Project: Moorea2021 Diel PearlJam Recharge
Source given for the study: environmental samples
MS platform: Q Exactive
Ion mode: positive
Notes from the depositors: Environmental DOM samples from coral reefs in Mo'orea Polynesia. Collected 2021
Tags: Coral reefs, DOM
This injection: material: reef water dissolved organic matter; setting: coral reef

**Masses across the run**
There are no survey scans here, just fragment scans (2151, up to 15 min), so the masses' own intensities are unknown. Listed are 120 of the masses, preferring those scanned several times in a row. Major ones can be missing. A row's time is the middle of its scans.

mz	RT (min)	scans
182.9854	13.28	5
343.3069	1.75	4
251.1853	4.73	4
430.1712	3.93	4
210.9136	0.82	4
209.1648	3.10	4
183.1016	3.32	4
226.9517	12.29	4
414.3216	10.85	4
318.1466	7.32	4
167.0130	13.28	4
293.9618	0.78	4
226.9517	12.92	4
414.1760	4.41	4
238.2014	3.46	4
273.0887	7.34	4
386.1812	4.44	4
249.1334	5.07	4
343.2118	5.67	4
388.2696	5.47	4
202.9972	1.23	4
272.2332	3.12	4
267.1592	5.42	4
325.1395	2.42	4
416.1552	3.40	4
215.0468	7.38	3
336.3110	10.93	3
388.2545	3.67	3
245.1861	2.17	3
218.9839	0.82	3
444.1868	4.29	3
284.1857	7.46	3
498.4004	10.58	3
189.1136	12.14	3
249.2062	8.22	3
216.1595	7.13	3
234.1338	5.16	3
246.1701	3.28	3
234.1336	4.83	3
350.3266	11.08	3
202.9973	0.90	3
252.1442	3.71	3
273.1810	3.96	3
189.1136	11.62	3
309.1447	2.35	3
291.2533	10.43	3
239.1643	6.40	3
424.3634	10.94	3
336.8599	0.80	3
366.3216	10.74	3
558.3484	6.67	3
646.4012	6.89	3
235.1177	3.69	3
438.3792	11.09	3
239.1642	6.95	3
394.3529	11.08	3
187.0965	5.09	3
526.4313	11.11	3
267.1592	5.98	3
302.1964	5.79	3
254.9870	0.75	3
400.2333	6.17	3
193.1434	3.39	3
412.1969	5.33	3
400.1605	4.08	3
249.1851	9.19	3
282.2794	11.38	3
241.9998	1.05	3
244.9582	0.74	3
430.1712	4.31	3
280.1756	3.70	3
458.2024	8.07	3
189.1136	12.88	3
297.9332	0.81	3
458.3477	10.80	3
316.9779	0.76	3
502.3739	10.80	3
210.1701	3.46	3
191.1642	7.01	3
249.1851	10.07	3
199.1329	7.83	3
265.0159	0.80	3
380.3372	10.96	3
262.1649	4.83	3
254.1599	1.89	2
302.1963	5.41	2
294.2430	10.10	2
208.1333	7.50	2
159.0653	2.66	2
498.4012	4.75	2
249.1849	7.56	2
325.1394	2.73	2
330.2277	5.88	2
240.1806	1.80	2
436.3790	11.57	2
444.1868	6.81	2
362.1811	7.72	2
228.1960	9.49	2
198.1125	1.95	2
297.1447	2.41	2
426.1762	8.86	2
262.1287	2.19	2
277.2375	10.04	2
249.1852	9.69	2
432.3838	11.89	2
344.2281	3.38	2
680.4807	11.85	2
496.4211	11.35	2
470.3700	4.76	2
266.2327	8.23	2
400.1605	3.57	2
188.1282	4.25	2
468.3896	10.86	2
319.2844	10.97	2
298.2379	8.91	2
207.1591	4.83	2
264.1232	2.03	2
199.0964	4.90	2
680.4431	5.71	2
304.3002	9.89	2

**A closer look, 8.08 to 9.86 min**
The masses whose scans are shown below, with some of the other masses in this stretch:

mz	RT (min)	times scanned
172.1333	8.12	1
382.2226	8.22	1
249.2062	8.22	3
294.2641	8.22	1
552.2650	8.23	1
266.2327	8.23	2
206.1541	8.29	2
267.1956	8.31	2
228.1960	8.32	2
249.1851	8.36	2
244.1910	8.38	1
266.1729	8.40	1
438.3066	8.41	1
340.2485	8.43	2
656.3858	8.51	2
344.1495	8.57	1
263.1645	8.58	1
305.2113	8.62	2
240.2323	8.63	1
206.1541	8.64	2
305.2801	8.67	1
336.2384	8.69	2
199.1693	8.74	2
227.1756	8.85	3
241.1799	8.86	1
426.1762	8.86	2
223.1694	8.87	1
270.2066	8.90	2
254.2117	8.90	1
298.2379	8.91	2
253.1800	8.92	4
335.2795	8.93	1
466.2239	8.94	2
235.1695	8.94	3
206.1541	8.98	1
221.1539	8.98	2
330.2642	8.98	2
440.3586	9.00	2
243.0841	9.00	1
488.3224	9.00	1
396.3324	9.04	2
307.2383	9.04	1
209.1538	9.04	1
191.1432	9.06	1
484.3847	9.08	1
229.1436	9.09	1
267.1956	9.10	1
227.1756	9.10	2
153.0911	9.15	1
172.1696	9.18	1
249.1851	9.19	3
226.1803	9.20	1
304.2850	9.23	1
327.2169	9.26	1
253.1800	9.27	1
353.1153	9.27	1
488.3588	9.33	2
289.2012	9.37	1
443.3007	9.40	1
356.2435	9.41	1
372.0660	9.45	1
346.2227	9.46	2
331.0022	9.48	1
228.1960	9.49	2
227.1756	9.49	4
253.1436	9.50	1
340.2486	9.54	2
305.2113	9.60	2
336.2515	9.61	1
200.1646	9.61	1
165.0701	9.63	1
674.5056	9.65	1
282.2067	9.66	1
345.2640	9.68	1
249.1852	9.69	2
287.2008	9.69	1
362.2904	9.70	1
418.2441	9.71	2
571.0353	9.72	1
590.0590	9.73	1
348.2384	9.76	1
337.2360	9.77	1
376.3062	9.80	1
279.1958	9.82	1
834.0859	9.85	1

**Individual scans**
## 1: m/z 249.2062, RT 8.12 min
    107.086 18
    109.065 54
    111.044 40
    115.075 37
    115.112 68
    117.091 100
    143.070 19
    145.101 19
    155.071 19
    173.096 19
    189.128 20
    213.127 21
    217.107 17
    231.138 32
Fragments: 117.091 C6H13O2+, 115.112 C7H15O+, 115.075 C6H11O2+, 109.065 C7H9O+. C13H29O4+; most likely C13H28O4 as [M+H]+. No structure assigned. Confidence 0.88. Class: Organooxygen compounds.

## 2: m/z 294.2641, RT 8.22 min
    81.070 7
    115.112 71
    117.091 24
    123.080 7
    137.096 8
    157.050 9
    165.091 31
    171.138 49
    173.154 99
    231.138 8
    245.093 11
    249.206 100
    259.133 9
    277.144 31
Fragment formulas: 249.206 C13H29O4+, 137.096 C9H13O+, 117.091 C6H13O2+, 115.112 C7H15O+. C15H36NO4+; most likely C15H32O4 as [M+NH4]+. No structure assigned.

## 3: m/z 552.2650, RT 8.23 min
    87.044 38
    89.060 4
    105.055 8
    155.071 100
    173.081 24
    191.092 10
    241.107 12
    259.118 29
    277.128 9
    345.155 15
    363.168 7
Fragment formulas: 259.118 C12H19O6+, 155.071 C8H11O3+, 87.044 C4H7O2+. [M+NH4]+ of C24H38O13, probably CC(O)CC(=O)OC(C)CC(=O)OC(C)CC(=O)OC(C)CC(=O)OC(C)CC(=O)OC(C)CC(=O)O. Confidence 0.76. Class: Carboxylic acids and derivatives.
Structure candidates for C24H38O13 [M+NH4]+, most likely first: CC(O)CC(=O)OC(C)CC(=O)OC(C)CC(=O)OC(C)CC(=O)OC(C)CC(=O)OC(C)CC(=O)O 76%; not listed 24%

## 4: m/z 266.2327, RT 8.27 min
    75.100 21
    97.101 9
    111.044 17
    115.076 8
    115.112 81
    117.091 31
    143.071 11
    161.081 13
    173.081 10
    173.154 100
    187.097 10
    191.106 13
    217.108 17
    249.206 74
Appears at about the same time as scan 1, and together they fit one molecule, C13H28O4, as [M+H]+ there and [M+NH4]+ here. That would make the ion C13H32NO4+.

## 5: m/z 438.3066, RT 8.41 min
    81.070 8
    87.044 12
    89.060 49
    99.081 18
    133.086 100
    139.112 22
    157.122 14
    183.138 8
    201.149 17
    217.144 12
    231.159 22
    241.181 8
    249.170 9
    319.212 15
Peaks explained: 231.159 C12H23O4+, 139.112 C9H15O+, 133.086 C6H13O3+, 89.060 C4H9O2+. C21H44NO8+; most likely C21H40O8 as [M+NH4]+. No structure assigned. Confidence 0.99.

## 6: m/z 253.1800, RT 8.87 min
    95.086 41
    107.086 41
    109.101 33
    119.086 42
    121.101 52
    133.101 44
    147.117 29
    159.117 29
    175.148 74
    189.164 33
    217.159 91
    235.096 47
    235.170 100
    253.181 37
Assigned product ions: 235.170 C15H23O2+, 217.159 C15H21O+. Ion formula C15H25O3+; adduct and structure open. Confidence 1.00.

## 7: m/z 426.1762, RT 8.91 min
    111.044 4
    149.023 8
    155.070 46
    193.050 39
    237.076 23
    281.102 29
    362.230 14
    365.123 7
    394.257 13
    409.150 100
Fragment formulas: 409.150 C20H25O9+, 193.050 C10H9O4+, 155.070 C8H11O3+. C20H28NO9+; most likely C20H24O9 as [M+NH4]+. No structure assigned. Confidence 0.94. Class: Carboxylic acids and derivatives.
Structure candidates for C20H24O9 [M+NH4]+, most likely first: O=C1CCCCC(=O)OCCOC(=O)c2cccc(c2)C(=O)OCCOCCO1 10%; O=C1CCCCC(=O)OCCOC(=O)c2ccccc2C(=O)OCCOCCO1 5%; not listed 85%

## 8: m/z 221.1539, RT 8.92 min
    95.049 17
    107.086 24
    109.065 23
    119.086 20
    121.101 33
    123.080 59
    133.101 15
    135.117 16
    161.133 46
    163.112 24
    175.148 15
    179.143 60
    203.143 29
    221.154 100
Peaks explained: 179.143 C12H19O+, 161.133 C12H17+, 123.080 C8H11O+, 121.101 C9H13+. Ion formula C14H21O2+; adduct and structure open. Confidence 1.00.

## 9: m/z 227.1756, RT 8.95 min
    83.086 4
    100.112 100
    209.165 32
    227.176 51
Fragments: 209.165 C12H21N2O+, 100.112 C6H14N+. Ion formula C12H23N2O2+; adduct and structure open. Confidence 1.00.

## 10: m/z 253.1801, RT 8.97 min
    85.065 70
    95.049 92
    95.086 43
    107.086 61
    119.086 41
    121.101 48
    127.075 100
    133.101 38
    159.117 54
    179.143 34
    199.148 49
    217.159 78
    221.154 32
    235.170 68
Peaks explained: 235.170 C15H23O2+, 217.159 C15H21O+, 127.075 C7H11O2+, 107.086 C8H11+, 95.049 C6H7O+, 85.065 C5H9O+. Ion formula C15H25O3+; adduct and structure open. Confidence 1.00.

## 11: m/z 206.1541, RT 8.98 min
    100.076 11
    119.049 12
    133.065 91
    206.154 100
Assigned ions: 133.065 C9H9O+, 119.049 C8H7O+, 100.076 C5H10NO+. C13H20NO+; most likely C13H19NO as [M+H]+. No structure assigned. Confidence 0.99. Class: Benzene and substituted derivatives.

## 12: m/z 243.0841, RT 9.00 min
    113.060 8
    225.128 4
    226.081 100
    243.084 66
C15H15OS+; most likely C15H14OS as [M+H]+. No structure assigned. Confidence 0.90.
Structure candidates for C15H14OS [M+H]+, most likely first: 9,9-dimethylthioxanthene 10-oxide, CC1(C)c2ccccc2S(=O)c2ccccc21 10%; 2,7-dimethyl-9H-thioxanthene 10-oxide, Cc1ccc2c(c1)Cc1cc(C)ccc1S2=O 7%; 2-ethyl-8-methyldibenzothiophene 5-oxide, CCc1ccc2c(c1)-c1cc(C)ccc1S2=O 4%; 1,2-dimethyl-9H-thioxanthene 10-oxide, Cc1ccc2c(c1C)Cc1ccccc1S2=O 4%; not listed 75%

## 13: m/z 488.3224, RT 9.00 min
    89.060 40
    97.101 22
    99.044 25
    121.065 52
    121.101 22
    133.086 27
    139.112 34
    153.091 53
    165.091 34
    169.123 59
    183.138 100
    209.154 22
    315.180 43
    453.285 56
Fragment formulas: 453.285 C25H41O7+, 183.138 C11H19O2+, 169.123 C10H17O2+, 153.091 C9H13O2+. C25H46NO8+; most likely C25H42O8 as [M+NH4]+. No structure assigned. Confidence 0.93.

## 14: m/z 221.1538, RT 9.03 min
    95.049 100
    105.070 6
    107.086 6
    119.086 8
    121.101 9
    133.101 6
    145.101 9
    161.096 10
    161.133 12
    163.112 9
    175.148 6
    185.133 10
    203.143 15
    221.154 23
Assigned product ions: 203.143 C14H19O+, 185.133 C14H17+, 163.112 C11H15O+, 161.133 C12H17+, 161.096 C11H13O+, 95.049 C6H7O+. Ion formula C14H21O2+; adduct and structure open. Confidence 1.00.

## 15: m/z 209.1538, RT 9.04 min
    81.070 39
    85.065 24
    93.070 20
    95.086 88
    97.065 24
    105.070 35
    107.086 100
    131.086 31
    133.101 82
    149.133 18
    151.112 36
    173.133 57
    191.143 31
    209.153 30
Fragment formulas: 173.133 C13H17+, 133.101 C10H13+, 107.086 C8H11+, 95.086 C7H11+. Ion formula C13H21O2+; adduct and structure open. Confidence 1.00.

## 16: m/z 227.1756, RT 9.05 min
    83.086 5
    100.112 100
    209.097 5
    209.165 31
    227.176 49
Assigned product ions: 209.165 C12H21N2O+, 100.112 C6H14N+, 83.086 C6H11+. Ion formula C12H23N2O2+; adduct and structure open. Confidence 1.00.

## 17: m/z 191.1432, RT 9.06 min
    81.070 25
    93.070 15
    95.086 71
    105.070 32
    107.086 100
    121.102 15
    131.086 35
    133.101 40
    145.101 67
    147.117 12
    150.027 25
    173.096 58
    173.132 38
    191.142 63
Fragment formulas: 145.101 C11H13+, 133.101 C10H13+, 107.086 C8H11+, 95.086 C7H11+. Ion formula C13H19O+; adduct and structure open. Confidence 1.00.

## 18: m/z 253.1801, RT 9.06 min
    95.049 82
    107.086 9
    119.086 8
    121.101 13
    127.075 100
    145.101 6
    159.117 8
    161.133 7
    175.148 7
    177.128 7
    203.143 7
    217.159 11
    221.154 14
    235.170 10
Assigned product ions: 221.154 C14H21O2+, 127.075 C7H11O2+, 121.101 C9H13+, 95.049 C6H7O+. Ion formula C15H25O3+; adduct and structure open. Confidence 1.00.

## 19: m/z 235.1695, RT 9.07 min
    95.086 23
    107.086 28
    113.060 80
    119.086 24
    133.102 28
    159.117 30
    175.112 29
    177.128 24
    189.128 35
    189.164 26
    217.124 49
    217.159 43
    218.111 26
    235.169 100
Assigned ions: 217.159 C15H21O+, 189.128 C13H17O+, 113.060 C6H9O2+. Ion formula C15H23O2+; adduct and structure open. Confidence 1.00.
Structure candidates for C15H22O2 [M+H]+, most likely first: Valerenic acid, CC(=CC1CCC(C)C2CCC(C)=C12)C(=O)O 22%; not listed 78%

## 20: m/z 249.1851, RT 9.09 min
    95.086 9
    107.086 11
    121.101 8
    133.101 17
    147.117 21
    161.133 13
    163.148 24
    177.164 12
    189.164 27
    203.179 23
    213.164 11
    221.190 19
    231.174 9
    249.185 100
Fragment formulas: 203.179 C15H23+, 189.164 C14H21+, 163.148 C12H19+. Ion formula C16H25O2+; adduct and structure open. Confidence 1.00.

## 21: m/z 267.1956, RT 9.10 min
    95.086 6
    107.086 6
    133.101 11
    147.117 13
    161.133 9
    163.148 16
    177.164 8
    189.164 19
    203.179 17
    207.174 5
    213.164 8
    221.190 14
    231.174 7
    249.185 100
Fragments: 249.185 C16H25O2+, 203.179 C15H23+, 189.164 C14H21+. C16H27O3+; most likely C16H26O3 as [M+H]+. No structure assigned. Confidence 0.96.

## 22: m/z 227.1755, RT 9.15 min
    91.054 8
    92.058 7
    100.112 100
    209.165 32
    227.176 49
Peaks explained: 209.165 C12H21N2O+, 100.112 C6H14N+, 91.054 C7H7+. Ion formula C12H23N2O2+; adduct and structure open. Confidence 1.00.

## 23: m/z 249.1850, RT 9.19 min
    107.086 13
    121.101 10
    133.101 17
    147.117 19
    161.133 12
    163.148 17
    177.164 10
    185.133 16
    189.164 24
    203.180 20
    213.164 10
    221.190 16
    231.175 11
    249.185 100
Ion formula C16H25O2+; adduct and structure open. Confidence 1.00.

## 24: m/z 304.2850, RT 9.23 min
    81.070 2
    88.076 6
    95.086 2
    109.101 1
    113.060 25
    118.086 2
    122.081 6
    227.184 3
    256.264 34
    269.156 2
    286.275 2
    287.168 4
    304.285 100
Fragment formulas: 256.264 C16H34NO+, 122.081 C4H12NO3+, 113.060 C6H9O2+, 88.076 C4H10NO+. Ion formula C17H38NO3+; adduct and structure open. Confidence 0.99. Class: Organonitrogen compounds.

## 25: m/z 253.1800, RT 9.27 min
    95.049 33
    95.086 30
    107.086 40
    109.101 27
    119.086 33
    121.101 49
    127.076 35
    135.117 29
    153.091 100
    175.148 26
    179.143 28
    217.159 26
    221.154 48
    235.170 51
Ion formula C15H25O3+; adduct and structure open. Confidence 1.00.

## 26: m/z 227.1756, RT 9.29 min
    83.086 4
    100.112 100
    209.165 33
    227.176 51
Assigned ions: 209.165 C12H21N2O+, 100.112 C6H14N+. Ion formula C12H23N2O2+; adduct and structure open. Confidence 1.00.

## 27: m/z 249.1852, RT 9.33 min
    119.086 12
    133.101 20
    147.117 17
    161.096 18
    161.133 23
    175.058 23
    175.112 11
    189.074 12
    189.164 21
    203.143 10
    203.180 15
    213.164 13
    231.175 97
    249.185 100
Fragment formulas: 231.175 C16H23O+, 161.133 C12H17+. C16H25O2+; most likely C16H24O2 as [M+H]+. No structure assigned. Confidence 0.81.

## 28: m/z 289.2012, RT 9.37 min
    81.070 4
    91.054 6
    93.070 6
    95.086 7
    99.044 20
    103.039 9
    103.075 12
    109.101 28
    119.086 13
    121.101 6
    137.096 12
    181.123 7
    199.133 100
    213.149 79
Fragments: 213.149 C12H21O3+, 199.133 C11H19O3+, 109.101 C8H13+, 99.044 C5H7O2+. C15H29O5+; most likely C15H28O5 as [M+H]+. No structure assigned. Confidence 0.94.

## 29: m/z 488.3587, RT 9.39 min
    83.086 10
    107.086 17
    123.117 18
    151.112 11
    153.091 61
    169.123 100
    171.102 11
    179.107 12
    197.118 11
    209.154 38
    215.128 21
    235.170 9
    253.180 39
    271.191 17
Assigned ions: 253.180 C15H25O3+, 209.154 C13H21O2+, 169.123 C10H17O2+, 153.091 C9H13O2+. C26H50NO7+; most likely C26H46O7 as [M+NH4]+. No structure assigned. Confidence 0.96.

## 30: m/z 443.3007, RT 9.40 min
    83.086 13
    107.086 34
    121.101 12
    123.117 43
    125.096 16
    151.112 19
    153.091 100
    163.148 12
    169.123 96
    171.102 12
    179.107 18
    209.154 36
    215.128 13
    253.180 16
Fragments: 169.123 C10H17O2+, 153.091 C9H13O2+. C24H43O7+; most likely C24H42O7 as [M+H]+. No structure assigned. Confidence 0.85.

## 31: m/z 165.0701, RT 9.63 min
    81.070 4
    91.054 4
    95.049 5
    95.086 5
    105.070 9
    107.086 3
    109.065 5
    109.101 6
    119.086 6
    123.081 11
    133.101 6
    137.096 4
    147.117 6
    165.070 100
Ion formula C13H9+; adduct and structure open. Possibly formed in the source.

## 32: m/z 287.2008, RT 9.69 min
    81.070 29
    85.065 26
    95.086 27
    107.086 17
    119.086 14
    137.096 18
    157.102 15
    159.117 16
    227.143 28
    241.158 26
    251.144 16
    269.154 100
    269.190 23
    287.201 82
Assigned product ions: 227.143 C16H19O+, 81.070 C6H9+. Ion formula C19H27O2+; adduct and structure open. Confidence 1.00.

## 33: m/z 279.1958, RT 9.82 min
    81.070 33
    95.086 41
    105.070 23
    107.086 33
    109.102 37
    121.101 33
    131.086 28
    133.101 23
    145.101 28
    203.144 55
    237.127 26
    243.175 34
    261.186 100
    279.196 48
Assigned ions: 261.186 C17H25O2+, 203.144 C14H19O+. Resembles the [M+H-H2O]+ spectrum of 5-hydroxyculmorin (CC1(C)C(O)CCC2(C)C3C(O)CC2(C)C(O)C31, m/z 237.1849); the precursor differs by +C2H2O. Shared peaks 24, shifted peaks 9. That gives C17H27O3+. Likely change: an acetyl group added. The scaffold is a hypothesis.

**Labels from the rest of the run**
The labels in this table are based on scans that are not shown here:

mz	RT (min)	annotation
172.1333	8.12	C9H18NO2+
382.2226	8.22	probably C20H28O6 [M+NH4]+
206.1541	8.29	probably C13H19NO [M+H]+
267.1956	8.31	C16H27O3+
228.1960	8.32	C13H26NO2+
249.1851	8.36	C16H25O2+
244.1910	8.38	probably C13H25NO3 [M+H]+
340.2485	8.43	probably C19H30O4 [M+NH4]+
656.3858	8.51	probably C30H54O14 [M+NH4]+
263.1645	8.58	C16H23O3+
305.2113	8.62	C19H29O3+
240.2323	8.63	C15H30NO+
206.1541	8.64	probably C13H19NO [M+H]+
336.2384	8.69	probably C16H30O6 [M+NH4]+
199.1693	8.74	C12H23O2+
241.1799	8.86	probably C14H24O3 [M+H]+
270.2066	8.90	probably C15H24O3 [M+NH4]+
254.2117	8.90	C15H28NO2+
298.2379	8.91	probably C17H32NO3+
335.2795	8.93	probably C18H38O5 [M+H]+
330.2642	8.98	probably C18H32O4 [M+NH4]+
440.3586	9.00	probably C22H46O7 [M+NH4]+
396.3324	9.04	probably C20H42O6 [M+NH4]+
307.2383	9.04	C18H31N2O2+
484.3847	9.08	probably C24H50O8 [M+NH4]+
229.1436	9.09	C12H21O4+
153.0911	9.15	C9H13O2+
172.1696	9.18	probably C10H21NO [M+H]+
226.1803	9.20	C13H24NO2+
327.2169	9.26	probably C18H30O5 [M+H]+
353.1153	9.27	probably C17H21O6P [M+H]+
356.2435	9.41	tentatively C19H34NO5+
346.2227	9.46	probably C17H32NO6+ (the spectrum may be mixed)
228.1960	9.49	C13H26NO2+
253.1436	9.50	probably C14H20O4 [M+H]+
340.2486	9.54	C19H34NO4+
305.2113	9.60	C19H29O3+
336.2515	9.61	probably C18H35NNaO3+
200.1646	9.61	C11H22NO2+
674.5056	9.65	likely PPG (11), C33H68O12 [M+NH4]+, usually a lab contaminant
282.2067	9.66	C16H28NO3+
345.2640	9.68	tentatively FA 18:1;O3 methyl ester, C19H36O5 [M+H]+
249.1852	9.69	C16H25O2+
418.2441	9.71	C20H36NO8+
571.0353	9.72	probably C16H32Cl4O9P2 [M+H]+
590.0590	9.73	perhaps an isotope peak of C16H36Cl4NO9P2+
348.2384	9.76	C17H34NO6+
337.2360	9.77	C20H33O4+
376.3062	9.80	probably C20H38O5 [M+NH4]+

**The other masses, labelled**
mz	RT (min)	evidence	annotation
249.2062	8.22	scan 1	probably C13H28O4 [M+H]+
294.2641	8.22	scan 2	probably C15H32O4 [M+NH4]+
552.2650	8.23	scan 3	likely CC(O)CC(=O)OC(C)CC(=O)OC(C)CC(=O)OC(C)CC(=O)OC(C)CC(=O)OC(C)CC(=O)O, C24H38O13 [M+NH4]+, usually a lab contaminant
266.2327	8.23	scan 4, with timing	probably [M+NH4]+ of the molecule that gives 249.2062 (C13H28O4)
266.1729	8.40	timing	probably [M+Na]+ of the molecule that gives 244.1910 (C13H25NO3)
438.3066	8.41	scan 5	probably C21H40O8 [M+NH4]+
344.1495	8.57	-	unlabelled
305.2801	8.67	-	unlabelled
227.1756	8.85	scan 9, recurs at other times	C12H23N2O2+ (perhaps background, or a peak's tail)
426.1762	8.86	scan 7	probably C20H24O9 [M+NH4]+
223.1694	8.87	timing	probably [M+H-H2O]+ of the molecule that gives 241.1799 (C14H24O3)
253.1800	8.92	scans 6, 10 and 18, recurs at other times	C15H25O3+ (perhaps background, or a peak's tail)
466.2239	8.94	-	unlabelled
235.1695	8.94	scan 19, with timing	probably [M+H-H2O]+ of the molecule that gives 270.2066 (C15H24O3)
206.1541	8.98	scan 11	probably C13H19NO [M+H]+
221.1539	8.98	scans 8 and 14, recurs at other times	C14H21O2+ (perhaps background, or a peak's tail)
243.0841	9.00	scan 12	probably C15H14OS [M+H]+
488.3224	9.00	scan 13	probably C25H42O8 [M+NH4]+
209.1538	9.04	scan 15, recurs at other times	C13H21O2+ (perhaps background, or a peak's tail)
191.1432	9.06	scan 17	C13H19O+
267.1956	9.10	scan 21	probably C16H26O3 [M+H]+
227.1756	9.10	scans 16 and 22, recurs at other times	C12H23N2O2+ (perhaps background, or a peak's tail)
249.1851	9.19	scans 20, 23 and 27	probably C16H24O2 [M+H]+
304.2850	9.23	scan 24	C17H38NO3+
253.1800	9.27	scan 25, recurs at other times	C15H25O3+ (perhaps background, or a peak's tail)
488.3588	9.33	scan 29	probably C26H46O7 [M+NH4]+
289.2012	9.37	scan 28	probably C15H28O5 [M+H]+
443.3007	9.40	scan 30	probably C24H42O7 [M+H]+
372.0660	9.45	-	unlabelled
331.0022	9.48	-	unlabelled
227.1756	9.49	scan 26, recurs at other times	C12H23N2O2+ (perhaps background, or a peak's tail)
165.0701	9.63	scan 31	probably C13H9+
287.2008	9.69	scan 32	C19H27O2+
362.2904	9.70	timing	probably [M+NH4]+ of the molecule that gives 345.2640 (tentatively FA 18:1;O3 methyl ester)
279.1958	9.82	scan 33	C17H27O3+
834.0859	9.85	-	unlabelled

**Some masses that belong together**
- At 8.22 min, 2 masses probably come from one molecule, C13H28O4: 249.2062 [M+H]+ and 266.2327 [M+NH4]+.
- At 8.38 min, 2 masses probably come from one molecule, C13H25NO3: 244.1910 [M+H]+ and 266.1729 [M+Na]+.
- At 8.86 min, 2 masses probably come from one molecule, C14H24O3: 241.1799 [M+H]+ and 223.1694 [M+H-H2O]+.
- At 8.90 min, 2 masses probably come from one molecule, C15H24O3: 270.2066 [M+NH4]+ and 235.1695 [M+H-H2O]+.
- At 9.68 min, 2 masses probably come from one molecule, tentatively FA 18:1;O3 methyl ester (C19H36O5): 345.2640 [M+H]+ and 362.2904 [M+NH4]+.